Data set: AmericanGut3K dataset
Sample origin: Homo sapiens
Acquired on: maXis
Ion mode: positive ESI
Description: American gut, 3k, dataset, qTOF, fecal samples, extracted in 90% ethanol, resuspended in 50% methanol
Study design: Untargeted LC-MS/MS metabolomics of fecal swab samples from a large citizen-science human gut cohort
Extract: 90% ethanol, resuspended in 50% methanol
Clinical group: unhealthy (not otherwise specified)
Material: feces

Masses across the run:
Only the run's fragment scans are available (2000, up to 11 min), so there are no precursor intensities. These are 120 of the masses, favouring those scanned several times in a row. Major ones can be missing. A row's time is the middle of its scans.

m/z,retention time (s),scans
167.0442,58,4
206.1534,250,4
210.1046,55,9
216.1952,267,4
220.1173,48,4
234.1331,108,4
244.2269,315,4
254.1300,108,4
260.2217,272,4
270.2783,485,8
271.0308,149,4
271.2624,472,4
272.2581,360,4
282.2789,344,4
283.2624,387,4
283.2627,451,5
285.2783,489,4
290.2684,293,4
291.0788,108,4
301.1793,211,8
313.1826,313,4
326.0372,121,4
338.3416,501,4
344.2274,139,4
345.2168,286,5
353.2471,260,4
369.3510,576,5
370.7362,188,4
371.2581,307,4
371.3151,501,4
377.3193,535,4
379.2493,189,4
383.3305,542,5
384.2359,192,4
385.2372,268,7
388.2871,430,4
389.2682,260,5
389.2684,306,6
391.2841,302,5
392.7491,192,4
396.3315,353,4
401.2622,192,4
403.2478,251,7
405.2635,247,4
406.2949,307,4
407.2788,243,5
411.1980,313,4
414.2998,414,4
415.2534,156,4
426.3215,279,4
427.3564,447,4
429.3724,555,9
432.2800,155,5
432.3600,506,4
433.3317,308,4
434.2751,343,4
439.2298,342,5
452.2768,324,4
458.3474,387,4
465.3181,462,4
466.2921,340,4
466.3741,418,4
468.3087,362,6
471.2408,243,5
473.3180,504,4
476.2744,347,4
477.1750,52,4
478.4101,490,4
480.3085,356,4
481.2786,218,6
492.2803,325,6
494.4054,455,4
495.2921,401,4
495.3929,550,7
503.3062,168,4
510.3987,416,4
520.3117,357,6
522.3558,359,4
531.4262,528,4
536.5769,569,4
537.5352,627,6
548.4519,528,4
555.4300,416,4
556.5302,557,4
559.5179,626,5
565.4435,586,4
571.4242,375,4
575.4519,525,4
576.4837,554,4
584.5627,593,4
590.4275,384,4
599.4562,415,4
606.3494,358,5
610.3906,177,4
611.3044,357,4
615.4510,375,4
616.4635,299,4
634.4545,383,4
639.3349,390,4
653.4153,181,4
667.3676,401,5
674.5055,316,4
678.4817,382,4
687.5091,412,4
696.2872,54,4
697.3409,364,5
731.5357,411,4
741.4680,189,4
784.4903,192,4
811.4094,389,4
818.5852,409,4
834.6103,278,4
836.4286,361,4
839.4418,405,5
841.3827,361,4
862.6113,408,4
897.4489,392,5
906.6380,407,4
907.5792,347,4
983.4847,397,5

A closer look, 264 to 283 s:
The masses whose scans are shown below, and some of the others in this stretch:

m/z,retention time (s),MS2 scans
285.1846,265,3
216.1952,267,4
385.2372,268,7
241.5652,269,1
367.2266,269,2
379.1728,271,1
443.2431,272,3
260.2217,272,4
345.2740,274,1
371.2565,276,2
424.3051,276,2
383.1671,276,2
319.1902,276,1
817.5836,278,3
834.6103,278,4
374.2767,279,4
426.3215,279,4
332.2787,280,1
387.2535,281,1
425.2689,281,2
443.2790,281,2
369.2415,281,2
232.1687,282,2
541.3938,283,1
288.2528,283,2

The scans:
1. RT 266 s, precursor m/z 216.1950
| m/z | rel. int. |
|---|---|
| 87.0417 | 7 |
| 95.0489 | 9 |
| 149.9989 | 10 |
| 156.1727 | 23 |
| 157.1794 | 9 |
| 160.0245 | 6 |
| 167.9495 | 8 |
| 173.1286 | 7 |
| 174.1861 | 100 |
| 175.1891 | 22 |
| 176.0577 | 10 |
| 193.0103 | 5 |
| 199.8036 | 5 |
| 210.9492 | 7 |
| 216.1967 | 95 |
Precursor loses C2H4O2 to 156.1727.

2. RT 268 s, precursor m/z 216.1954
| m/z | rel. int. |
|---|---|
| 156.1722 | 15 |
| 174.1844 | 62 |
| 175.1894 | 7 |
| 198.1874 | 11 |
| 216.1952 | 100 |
Ion C12H26NO2+, likely [M+H]+ of C12H25NO2; structure open. This scan alone may not settle the call.
Peak assignments: 174.1844: C10H24NO+ | 216.1952: precursor
Possible structures for C12H25NO2 [M+H]+ (probability): CC(=O)NCCCCCCCCCCO (in silico), p=0.13 | CCCCCCCCN(CCO)C(C)=O (in silico), p=0.04 | not listed, p=0.83

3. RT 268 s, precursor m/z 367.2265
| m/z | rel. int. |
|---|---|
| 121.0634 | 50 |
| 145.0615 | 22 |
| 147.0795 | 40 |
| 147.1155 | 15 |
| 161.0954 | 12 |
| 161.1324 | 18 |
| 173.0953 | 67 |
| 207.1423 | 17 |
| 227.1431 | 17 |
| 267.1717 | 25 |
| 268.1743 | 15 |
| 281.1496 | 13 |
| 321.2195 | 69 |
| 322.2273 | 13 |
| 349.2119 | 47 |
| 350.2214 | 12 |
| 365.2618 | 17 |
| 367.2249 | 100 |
The ion is C24H31O3+.
Peak assignments: 121.0634: C8H9O+ | 147.0795: C10H11O+ | 147.1155: C11H15+ | 161.0954: C11H13O+ | 161.1324: C12H17+ | 173.0953: C12H13O+ | 267.1717: C19H23O+ | 321.2195: C23H29O+ | 322.2273: C23H30O+• | 350.2214: C24H30O2+• | 367.2249: precursor

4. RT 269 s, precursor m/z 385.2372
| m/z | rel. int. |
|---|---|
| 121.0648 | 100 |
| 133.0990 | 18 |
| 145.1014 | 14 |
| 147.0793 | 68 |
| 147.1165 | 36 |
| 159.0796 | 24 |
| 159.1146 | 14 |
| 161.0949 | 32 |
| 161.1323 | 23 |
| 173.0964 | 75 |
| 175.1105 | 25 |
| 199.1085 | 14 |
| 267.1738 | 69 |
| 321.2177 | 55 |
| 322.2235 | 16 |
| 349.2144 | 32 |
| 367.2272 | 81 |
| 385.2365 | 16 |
Ion C24H33O4+, likely [M+H]+ of C24H32O4; structure open.
Peak assignments: 121.0648: C8H9O+ | 147.0793: C10H11O+ | 147.1165: C11H15+ | 159.0796: C11H11O+ | 161.0949: C11H13O+ | 161.1323: C12H17+ | 175.1105: C12H15O+ | 267.1738: C19H23O+ | 321.2177: C23H29O+ | 349.2144: C24H29O2+ | 385.2365: precursor
Possible structures for C24H32O4 [M+H]+ (probability): CC(C=CC(=O)O)C1CCC2C3CCC4=CC(=O)C=CC4(C)C3CC(O)C12C, p=0.11 | CC12C=CC(=O)C=C1CCC1C2CCC2(C)C1C1CCC1C2(O)CCC(=O)O, p=0.09 | CC(=O)C1(C(C)C(=O)O)CCC2C3CCC4=CC(=O)C=CC4(C)C3CCC21C, p=0.03 | not listed, p=0.77

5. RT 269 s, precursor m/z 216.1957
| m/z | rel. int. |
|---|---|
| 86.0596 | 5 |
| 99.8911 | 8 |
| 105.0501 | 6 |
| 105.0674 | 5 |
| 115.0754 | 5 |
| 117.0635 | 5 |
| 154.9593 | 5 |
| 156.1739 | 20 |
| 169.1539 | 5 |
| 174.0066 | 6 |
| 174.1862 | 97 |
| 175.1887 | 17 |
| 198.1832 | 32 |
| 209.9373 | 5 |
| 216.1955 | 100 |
The ion is C12H26NO2+. This scan alone may not settle the call.

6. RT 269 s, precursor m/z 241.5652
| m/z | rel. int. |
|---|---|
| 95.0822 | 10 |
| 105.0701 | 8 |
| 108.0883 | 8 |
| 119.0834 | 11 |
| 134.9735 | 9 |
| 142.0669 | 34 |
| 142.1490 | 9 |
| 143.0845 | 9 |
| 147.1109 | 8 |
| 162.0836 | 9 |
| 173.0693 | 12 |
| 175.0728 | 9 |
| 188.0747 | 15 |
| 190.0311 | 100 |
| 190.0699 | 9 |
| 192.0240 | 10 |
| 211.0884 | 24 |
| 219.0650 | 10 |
Unassigned.

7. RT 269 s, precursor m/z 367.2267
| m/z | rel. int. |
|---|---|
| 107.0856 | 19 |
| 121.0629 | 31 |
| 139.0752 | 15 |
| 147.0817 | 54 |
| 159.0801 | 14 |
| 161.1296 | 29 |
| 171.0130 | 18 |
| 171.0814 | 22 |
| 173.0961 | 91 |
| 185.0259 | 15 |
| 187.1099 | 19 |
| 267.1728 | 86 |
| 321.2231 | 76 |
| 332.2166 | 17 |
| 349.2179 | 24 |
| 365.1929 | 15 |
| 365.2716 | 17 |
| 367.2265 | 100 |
Elutes with scan 4, and the two masses fit one molecule, C24H32O4, as [M+H]+ there and [M+H-H2O]+ here. So this ion is probably C24H31O3+.

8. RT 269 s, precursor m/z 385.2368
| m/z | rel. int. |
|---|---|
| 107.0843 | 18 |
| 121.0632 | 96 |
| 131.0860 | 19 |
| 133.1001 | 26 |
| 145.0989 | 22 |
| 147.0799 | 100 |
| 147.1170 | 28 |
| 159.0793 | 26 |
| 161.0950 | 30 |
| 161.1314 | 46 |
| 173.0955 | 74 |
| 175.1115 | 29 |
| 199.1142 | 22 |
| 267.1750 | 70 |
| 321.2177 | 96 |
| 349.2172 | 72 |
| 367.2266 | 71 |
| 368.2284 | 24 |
Ion C24H33O4+, likely [M+H]+ of C24H32O4; structure open.
Peak assignments: 107.0843: C8H11+ | 121.0632: C8H9O+ | 133.1001: C10H13+ | 147.0799: C10H11O+ | 159.0793: C11H11O+ | 161.0950: C11H13O+ | 161.1314: C12H17+ | 173.0955: C12H13O+ | 175.1115: C12H15O+ | 321.2177: C23H29O+
Possible structures for C24H32O4 [M+H]+ (probability): CC(C=CC(=O)O)C1CCC2C3CCC4=CC(=O)C=CC4(C)C3CC(O)C12C, p=0.10 | CC12C=CC(=O)C=C1CCC1C2CCC2(C)C1C1CCC1C2(O)CCC(=O)O, p=0.09 | CC(=O)C1(C(C)C(=O)O)CCC2C3CCC4=CC(=O)C=CC4(C)C3CCC21C, p=0.03 | not listed, p=0.78

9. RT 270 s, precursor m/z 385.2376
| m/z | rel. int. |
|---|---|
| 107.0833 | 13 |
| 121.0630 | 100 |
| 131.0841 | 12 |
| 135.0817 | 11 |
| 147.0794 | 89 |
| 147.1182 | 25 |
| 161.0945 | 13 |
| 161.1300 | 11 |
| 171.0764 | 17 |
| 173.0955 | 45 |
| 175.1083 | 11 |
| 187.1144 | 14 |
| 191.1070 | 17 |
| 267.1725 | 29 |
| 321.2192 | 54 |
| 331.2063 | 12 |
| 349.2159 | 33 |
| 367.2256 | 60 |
Ion C24H33O4+, likely [M+H]+ of C24H32O4; structure open. This scan alone may not settle the call.
Peak assignments: 121.0630: C8H9O+ | 131.0841: C10H11+ | 147.0794: C10H11O+ | 161.0945: C11H13O+ | 173.0955: C12H13O+ | 267.1725: C19H23O+ | 321.2192: C23H29O+ | 367.2256: C24H31O3+
Possible structures for C24H32O4 [M+H]+ (probability): CC(CCC(=O)O)C1CCC2C3CCC4=CC(=O)C=CC4(C)C3CC(=O)C12C, p=0.26 | CC12C=CC(=O)C=C1CCC1C2CCC2(C)C1C1CCC1C2(O)CCC(=O)O, p=0.06 | not listed, p=0.68

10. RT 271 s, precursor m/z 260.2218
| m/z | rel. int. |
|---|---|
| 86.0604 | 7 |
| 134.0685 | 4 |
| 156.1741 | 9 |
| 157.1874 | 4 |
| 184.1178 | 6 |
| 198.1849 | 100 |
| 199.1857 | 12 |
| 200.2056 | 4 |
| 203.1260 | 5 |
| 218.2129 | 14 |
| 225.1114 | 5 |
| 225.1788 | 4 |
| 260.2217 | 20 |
Tentative composition C14H30NO3+. This scan alone may not settle the call.
Peak assignments: 86.0604: C4H8NO+ | 156.1741: C10H22N+ | 198.1849: C12H24NO+ | 260.2217: precursor
Possible structures for C14H29NO3 [M+H]+ (probability): N-[2-(2-hydroxyethoxy)ethyl]decanamide, CCCCCCCCCC(=O)NCCOCCO, p=0.29 | not listed, p=0.71

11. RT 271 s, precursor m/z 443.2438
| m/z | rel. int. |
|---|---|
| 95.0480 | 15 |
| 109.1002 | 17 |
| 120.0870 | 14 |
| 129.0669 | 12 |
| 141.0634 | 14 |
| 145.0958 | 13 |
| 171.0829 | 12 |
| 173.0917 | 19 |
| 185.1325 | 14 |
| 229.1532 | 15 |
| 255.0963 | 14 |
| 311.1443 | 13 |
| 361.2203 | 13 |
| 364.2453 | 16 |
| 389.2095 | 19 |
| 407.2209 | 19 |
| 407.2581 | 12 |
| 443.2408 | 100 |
Tentative composition C26H35O6+. This scan alone may not settle the call. Much of the strong signal is not assigned to this ion.

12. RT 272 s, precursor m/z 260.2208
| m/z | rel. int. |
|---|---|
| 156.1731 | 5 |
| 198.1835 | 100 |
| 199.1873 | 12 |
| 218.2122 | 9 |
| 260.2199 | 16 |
Tentative composition C14H30NO3+. This scan alone may not settle the call.
Peak assignments: 156.1731: C10H22N+ | 198.1835: C12H24NO+ | 260.2199: precursor
Possible structures for C14H29NO3 [M+H]+ (probability): N-[2-(2-hydroxyethoxy)ethyl]decanamide, CCCCCCCCCC(=O)NCCOCCO, p=0.11 | not listed, p=0.89

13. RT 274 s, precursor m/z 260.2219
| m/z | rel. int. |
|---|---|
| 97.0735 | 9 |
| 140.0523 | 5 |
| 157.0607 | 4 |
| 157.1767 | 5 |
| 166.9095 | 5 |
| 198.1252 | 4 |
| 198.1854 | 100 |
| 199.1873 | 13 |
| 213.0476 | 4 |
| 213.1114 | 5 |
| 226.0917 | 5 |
The ion is C14H30NO3+. This scan alone may not settle the call.

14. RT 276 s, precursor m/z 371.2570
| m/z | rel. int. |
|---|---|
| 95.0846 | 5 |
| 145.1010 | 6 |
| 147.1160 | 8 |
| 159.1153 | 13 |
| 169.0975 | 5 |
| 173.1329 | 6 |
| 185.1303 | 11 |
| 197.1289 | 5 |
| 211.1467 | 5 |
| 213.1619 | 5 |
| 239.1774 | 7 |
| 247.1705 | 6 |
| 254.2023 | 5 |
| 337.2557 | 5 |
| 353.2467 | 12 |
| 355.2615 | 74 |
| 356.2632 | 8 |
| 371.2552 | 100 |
The ion is C24H35O3+.

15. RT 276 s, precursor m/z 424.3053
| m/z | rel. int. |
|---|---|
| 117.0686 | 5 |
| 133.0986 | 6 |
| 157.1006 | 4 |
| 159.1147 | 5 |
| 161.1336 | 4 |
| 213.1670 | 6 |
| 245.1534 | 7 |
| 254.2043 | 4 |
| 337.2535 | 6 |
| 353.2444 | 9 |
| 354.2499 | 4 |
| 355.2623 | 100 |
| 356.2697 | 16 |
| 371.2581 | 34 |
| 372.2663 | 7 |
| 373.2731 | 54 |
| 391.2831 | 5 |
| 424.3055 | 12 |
Tentative composition C24H42NO5+.

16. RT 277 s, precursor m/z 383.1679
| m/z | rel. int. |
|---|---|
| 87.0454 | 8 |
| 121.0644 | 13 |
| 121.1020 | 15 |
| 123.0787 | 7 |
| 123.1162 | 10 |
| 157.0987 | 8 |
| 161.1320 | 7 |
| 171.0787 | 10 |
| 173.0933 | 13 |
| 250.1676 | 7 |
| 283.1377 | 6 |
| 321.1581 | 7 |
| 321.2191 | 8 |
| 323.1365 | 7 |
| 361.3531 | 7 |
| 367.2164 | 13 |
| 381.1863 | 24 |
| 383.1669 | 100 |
Tentative composition C17H28NaO8+. This scan alone may not settle the call.

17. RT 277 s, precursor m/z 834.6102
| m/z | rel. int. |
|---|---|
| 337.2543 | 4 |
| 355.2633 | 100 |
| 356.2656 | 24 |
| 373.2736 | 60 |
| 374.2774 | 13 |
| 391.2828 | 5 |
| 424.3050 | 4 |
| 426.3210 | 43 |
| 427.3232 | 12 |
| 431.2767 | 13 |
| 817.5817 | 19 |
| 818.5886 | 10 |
The ion is C48H84NO10+.

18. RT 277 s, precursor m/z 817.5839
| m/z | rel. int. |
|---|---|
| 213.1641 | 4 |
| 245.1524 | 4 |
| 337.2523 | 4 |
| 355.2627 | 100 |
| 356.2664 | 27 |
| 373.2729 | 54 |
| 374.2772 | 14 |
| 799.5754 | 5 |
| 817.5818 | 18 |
The ion is C48H81O10+.

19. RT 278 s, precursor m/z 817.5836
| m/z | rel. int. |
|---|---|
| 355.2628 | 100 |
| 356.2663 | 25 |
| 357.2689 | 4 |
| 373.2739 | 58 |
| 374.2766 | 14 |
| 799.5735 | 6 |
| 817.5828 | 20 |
Tentative composition C48H81O10+. This scan alone may not settle the call.

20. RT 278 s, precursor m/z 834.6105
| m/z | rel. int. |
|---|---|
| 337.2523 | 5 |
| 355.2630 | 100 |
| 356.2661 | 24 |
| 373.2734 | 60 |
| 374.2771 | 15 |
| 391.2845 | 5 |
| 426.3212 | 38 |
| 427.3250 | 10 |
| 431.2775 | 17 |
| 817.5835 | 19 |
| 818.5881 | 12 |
The ion is C48H84NO10+. Another ion of the same compound would help confirm this.

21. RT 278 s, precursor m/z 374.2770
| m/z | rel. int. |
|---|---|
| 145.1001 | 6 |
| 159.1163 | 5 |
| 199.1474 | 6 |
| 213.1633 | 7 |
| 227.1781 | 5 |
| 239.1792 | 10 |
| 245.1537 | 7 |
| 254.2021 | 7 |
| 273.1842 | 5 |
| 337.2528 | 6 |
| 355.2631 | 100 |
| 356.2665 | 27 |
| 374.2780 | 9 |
Tentative composition C24H37O3+. What was isolated is the M+1 isotope of that ion.

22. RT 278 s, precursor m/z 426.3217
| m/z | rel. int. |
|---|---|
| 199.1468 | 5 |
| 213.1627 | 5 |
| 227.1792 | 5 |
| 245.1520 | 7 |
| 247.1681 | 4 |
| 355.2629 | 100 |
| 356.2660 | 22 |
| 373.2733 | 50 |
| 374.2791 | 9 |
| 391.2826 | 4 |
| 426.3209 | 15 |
The ion is C24H44NO5+. This scan alone may not settle the call.

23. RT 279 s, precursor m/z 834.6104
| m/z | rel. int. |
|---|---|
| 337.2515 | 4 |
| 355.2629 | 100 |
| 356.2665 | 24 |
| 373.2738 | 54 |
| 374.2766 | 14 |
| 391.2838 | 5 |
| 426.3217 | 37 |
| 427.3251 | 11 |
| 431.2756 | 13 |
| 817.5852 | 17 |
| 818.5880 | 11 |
The ion is C48H84NO10+. Another ion of the same compound would help confirm this.

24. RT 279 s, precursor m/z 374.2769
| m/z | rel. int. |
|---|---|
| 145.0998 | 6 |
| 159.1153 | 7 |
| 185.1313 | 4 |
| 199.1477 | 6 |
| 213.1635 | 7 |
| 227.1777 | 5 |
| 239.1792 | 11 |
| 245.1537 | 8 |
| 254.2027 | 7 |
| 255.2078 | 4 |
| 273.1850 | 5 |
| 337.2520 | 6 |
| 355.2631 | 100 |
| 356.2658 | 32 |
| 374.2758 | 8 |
Tentative composition C24H37O3+. What was isolated is the M+1 isotope of that ion.

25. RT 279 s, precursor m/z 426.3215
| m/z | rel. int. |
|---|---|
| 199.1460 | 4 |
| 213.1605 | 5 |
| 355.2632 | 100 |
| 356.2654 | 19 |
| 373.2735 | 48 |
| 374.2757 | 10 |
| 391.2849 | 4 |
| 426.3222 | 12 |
The ion is C24H44NO5+. This scan alone may not settle the call.

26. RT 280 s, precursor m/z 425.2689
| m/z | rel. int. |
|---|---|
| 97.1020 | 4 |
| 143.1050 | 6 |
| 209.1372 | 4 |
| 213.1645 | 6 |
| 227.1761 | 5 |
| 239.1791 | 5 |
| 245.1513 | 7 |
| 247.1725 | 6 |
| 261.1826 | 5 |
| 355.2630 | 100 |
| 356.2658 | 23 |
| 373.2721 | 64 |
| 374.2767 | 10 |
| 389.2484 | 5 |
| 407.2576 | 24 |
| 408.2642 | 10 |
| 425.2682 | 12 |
The ion is C27H37O4+. This scan alone may not settle the call.

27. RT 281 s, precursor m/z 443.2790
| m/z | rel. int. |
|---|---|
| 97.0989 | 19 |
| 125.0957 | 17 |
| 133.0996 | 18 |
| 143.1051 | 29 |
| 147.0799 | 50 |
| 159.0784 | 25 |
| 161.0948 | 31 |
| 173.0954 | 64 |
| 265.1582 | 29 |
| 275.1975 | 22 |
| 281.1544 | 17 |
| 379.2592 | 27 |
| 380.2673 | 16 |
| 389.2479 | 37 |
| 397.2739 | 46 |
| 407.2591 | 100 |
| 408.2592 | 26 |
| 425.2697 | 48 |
Ion C27H39O5+, likely [M+H]+ of C27H38O5; structure open.

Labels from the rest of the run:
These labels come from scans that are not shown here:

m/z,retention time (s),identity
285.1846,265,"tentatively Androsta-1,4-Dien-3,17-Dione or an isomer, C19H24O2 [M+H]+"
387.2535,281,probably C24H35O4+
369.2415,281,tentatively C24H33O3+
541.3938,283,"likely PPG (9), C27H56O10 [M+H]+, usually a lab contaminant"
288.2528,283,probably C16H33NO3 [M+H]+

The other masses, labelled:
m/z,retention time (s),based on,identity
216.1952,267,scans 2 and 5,probably C12H25NO2 [M+H]+
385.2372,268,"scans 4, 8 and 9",probably C24H32O4 [M+H]+
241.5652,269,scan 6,unassigned
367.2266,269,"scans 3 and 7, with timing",probably [M+H-H2O]+ of the molecule that gives 385.2372 (C24H32O4)
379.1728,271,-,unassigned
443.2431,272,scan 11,tentatively C26H35O6+ (the spectrum may be mixed)
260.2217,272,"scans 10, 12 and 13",tentatively C14H30NO3+
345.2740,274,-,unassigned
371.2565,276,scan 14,probably C24H35O3+
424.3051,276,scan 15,tentatively C24H42NO5+
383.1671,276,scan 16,tentatively C17H28NaO8+
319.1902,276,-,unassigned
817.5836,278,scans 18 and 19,probably C48H81O10+
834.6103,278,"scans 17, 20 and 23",probably C48H84NO10+
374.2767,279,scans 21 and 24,perhaps an isotope peak of C24H37O3+
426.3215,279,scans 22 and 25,probably C24H44NO5+
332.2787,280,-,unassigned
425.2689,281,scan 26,probably C27H37O4+
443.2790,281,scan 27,probably C27H38O5 [M+H]+
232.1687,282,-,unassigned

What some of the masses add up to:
- At 268 s, 2 masses probably come from one molecule, C24H32O4: 385.2372 [M+H]+ and 367.2266 [M+H-H2O]+.